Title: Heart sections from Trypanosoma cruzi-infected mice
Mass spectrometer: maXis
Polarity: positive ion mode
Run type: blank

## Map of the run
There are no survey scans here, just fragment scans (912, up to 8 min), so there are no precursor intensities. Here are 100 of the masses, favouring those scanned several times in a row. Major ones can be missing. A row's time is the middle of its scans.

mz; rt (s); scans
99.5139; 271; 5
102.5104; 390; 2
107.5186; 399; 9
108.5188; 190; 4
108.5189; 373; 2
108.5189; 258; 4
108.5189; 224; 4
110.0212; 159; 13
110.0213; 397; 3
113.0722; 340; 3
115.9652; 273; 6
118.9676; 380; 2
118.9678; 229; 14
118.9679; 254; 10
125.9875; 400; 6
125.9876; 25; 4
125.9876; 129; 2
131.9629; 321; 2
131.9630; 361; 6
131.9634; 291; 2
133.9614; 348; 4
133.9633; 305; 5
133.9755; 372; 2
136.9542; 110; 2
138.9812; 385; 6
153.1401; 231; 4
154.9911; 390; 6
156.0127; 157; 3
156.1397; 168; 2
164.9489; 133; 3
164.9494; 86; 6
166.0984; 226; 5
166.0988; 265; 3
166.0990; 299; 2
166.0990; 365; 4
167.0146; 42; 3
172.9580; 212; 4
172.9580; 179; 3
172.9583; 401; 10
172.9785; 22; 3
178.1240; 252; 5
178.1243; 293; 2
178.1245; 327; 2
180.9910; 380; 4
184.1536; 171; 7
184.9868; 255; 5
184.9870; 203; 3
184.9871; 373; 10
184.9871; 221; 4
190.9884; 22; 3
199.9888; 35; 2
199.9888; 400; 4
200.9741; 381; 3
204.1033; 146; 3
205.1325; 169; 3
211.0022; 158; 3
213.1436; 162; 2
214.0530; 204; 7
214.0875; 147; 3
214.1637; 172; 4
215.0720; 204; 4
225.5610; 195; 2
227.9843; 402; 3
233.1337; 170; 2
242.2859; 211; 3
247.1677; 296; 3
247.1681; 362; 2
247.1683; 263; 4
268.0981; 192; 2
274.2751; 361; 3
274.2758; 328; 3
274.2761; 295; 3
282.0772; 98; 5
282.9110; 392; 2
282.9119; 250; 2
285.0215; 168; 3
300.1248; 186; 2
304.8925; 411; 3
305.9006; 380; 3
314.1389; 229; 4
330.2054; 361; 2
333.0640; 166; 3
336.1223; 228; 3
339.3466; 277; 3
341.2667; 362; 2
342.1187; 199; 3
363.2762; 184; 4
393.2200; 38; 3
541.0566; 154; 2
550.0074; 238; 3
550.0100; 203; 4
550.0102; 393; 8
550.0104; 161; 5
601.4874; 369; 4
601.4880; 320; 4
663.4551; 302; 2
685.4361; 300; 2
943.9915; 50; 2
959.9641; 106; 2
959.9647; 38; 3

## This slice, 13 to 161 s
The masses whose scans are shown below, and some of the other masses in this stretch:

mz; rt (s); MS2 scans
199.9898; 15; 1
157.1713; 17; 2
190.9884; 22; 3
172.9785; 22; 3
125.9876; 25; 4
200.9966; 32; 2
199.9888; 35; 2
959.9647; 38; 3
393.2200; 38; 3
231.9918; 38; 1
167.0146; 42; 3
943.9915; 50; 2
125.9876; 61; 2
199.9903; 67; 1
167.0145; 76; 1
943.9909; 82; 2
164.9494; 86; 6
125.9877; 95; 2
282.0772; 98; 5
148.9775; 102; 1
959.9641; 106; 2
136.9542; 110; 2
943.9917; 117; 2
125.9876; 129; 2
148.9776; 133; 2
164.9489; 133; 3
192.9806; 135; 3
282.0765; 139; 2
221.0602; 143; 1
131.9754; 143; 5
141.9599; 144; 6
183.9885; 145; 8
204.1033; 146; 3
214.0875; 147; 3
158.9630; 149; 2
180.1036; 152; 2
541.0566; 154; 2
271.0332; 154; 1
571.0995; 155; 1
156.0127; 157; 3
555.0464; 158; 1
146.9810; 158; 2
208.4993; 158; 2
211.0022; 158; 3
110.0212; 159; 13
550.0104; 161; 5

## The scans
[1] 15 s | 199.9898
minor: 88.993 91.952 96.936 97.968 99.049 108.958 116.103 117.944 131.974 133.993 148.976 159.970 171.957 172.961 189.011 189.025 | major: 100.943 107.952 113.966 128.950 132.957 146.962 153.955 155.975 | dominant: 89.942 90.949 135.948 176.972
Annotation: Mass differences fit C2H4 to 171.957.

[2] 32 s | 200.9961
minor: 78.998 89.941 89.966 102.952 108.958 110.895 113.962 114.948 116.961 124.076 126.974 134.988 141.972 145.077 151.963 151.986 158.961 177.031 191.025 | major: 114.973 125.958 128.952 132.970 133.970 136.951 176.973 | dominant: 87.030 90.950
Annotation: No annotation.

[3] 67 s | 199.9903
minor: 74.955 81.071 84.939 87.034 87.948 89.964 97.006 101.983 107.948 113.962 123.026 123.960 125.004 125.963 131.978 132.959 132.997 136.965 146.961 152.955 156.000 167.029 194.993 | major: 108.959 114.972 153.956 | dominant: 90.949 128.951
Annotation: Mass differences fit CO2 to 156.000.

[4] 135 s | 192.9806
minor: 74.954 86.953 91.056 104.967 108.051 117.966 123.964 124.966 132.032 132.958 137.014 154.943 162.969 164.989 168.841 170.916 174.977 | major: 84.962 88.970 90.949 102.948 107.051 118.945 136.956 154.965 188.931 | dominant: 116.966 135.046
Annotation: Reads as inorganic or metal-containing ion. This scan alone may not settle the call. Confidence 0.78.

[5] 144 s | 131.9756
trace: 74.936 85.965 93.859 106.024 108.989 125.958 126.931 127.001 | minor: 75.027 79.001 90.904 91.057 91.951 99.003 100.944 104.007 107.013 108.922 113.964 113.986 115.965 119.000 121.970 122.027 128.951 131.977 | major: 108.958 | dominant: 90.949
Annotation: Reads as inorganic or metal-containing ion. Confidence 0.80.

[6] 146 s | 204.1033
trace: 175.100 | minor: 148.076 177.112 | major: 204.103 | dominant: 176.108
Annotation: Ion formula probably C12H14NO2+. Confidence 0.50.
Candidates for C12H13NO2 [M+H]+, with the chance of each:
- 1-ethyl-5-hydroxy-2-methylindole-3-carbaldehyde, CCn1c(C)c(C=O)c2cc(O)ccc21, p=30%
- something else, p=70%
Peak assignments:
- 148.076 C9H10NO+ (loss of C3H4O)
- 176.108 C11H14NO+ (loss of CO)
- 204.103 C12H14NO2+ precursor

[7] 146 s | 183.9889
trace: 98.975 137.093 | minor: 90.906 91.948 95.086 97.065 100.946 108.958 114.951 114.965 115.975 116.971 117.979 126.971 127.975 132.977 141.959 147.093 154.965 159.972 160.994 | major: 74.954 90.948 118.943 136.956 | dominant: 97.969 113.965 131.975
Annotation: Reads as inorganic or metal-containing ion. Confidence 0.80.

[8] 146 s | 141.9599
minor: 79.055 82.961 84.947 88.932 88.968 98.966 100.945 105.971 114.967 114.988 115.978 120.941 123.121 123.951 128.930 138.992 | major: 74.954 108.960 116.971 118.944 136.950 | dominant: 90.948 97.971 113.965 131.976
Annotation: Reads as inorganic or metal-containing ion. Confidence 0.80.

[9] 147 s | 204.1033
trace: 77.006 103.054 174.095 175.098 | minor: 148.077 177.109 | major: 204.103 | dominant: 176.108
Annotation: Ion formula probably C12H14NO2+. Confidence 0.50.
Candidates for C12H13NO2 [M+H]+, with the chance of each:
- 1-ethyl-5-hydroxy-2-methylindole-3-carbaldehyde, CCn1c(C)c(C=O)c2cc(O)ccc21, p=30%
- something else, p=70%
Peak assignments:
- 148.077 C9H10NO+ (loss of C3H4O)
- 176.108 C11H14NO+ (loss of CO)
- 204.103 C12H14NO2+ precursor

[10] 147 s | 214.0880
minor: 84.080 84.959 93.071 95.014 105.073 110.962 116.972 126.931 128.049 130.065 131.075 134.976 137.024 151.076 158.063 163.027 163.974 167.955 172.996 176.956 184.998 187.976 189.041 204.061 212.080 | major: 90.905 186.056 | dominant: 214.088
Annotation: Mass differences fit C2H4 to 186.056.

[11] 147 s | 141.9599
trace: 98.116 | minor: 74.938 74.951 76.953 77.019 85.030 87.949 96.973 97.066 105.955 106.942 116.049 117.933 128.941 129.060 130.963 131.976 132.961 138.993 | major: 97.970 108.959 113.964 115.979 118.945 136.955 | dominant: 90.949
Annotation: Reads as inorganic or metal-containing ion. Confidence 0.80.

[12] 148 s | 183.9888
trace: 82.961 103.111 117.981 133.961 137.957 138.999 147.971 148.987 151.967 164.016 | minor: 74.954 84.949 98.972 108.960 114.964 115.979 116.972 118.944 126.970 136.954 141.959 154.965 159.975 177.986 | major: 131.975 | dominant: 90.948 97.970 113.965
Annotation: Reads as inorganic or metal-containing ion. Confidence 0.80.

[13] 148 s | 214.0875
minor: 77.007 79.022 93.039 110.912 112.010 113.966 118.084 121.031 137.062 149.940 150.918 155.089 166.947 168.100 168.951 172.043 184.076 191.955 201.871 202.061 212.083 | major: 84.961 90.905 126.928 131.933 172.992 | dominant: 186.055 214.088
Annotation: Mass differences fit C2H4 to 186.055, CH2O to 184.076.

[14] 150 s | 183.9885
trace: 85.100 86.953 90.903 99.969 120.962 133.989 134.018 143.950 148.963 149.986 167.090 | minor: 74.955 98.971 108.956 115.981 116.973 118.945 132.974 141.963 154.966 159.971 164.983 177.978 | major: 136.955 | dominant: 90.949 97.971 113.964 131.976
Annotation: Reads as inorganic or metal-containing ion. Confidence 0.80.

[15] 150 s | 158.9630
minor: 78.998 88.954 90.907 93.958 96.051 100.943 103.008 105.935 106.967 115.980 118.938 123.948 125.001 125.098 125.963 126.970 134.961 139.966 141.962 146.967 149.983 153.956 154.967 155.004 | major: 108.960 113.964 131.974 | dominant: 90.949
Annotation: Reads as salt cluster ion. This scan alone may not settle the call. Confidence 0.78.

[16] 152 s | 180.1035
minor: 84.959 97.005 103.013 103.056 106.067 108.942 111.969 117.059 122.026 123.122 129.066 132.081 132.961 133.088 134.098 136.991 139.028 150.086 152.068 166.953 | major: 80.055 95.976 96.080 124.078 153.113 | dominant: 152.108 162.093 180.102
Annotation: Ion formula probably C10H14NO2+. Some main peaks are unassigned, so the spectrum may be mixed.

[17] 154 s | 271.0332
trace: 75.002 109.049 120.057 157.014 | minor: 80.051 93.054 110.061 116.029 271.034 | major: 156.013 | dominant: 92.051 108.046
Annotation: Neutral formula C9H10N4O2S2 ([M+H]+); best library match sulfamethizole, SMILES Cc1nnc(NS(=O)(=O)c2ccc(N)cc2)s1. Class: Benzenoids > Benzene and substituted derivatives.
Peak assignments:
- 80.051 C5H6N+ (loss of C4H5N3O2S2)
- 92.051 C6H6N+ from *c1ccc(N)cc1
- 108.046 C6H6NO+ (loss of C3H5N3OS2)
- 110.061 C6H8NO+ (loss of C3H3N3OS2)
- 116.029 C3H6N3S+ (loss of C6H5NO2S)
- 120.057 C6H6N3+ (loss of C3H5NO2S2)
- 156.013 C6H6NO2S+ from *S(=O)(=O)c1ccc(N)cc1
- 271.034 C9H11N4O2S2+ precursor

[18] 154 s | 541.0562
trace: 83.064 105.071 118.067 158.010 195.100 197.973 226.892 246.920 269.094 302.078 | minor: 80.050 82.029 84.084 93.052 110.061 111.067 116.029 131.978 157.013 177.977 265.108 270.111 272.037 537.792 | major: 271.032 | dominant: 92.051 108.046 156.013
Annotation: Comes out with scan 17, and together they fit one molecule, C9H10N4O2S2, as [M+H]+ there and [2M+H]+ here. Without that clue: Not annotated.

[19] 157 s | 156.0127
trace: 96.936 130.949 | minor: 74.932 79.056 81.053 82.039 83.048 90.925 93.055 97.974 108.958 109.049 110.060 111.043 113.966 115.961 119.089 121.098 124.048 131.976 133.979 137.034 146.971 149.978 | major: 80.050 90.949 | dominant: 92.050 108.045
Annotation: Likely Sulfanilic acid, Nc1ccc(S(=O)(=O)O)cc1 (C6H7NO3S, [M+H-H2O]+). This scan alone may not settle the call. Confidence 0.72.
Candidates for C6H7NO3S [M+H-H2O]+, with the chance of each:
- Sulfanilic acid, Nc1ccc(S(=O)(=O)O)cc1, p=72%
- Aniline-2-sulfonic acid, Nc1ccccc1S(=O)(=O)O, p=3%
- something else, p=25%
Peak assignments:
- 80.050 C5H6N+ (loss of CO2S)
- 92.050 C6H6N+ from *c1ccc(N)cc1
- 108.045 C6H6NO+ (loss of OS)

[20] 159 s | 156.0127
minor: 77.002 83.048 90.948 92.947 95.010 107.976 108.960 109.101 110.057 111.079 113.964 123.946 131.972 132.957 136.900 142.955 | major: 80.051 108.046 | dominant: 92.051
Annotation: Likely Sulfanilic acid, Nc1ccc(S(=O)(=O)O)cc1 (C6H7NO3S, [M+H-H2O]+). Confidence 0.72.
Candidates for C6H7NO3S [M+H-H2O]+, with the chance of each:
- Sulfanilic acid, Nc1ccc(S(=O)(=O)O)cc1, p=72%
- Aniline-2-sulfonic acid, Nc1ccccc1S(=O)(=O)O, p=4%
- something else, p=24%
Peak assignments:
- 80.051 C5H6N+ (loss of CO2S)
- 92.051 C6H6N+ from *c1ccc(N)cc1
- 108.046 C6H6NO+ (loss of OS)
- 113.964 C3NO2S+ (loss of C3H6)

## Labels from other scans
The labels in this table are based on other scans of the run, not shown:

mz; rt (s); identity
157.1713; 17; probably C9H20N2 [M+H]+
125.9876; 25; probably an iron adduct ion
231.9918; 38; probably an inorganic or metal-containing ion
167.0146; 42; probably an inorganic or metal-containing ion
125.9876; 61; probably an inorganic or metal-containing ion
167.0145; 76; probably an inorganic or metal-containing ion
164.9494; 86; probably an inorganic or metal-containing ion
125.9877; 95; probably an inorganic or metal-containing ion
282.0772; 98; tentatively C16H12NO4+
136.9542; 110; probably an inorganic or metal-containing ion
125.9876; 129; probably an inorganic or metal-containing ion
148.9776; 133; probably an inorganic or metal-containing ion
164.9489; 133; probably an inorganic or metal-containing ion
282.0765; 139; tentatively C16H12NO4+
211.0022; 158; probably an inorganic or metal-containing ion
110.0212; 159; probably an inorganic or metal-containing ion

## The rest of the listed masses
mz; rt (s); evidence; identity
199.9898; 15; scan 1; unlabelled
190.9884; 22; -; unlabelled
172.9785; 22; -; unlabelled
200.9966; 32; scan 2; unlabelled
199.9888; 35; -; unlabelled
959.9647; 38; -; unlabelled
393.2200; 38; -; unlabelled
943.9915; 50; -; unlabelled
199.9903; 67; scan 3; unlabelled
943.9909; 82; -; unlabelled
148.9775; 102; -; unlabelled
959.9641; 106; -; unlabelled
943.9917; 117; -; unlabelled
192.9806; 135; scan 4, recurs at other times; probably an inorganic or metal-containing ion (perhaps background, or a peak's tail)
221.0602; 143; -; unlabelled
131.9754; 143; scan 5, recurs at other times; probably an inorganic or metal-containing ion (perhaps background, or a peak's tail)
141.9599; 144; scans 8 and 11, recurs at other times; probably an inorganic or metal-containing ion (perhaps background, or a peak's tail)
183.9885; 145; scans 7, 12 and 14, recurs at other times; probably an inorganic or metal-containing ion (perhaps background, or a peak's tail)
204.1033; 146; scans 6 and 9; tentatively C12H14NO2+
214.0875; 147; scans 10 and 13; unlabelled
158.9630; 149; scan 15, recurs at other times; probably a salt cluster ion (perhaps background, or a peak's tail)
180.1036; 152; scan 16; tentatively C10H14NO2+ (the spectrum may be mixed)
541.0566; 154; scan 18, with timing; probably [2M+H]+ of the molecule that gives 271.0332 (putatively sulfamethizole), often an added standard
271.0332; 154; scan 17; putatively sulfamethizole, C9H10N4O2S2 [M+H]+, often an added standard
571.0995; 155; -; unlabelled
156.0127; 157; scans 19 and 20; likely Sulfanilic acid, C6H7NO3S [M+H-H2O]+, usually a lab contaminant
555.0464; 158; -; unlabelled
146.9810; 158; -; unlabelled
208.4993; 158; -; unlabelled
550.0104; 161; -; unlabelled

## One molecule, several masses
- At 154 s, 2 masses probably come from one molecule, putatively sulfamethizole (C9H10N4O2S2), often an added standard: 271.0332 [M+H]+ and 541.0566 [2M+H]+.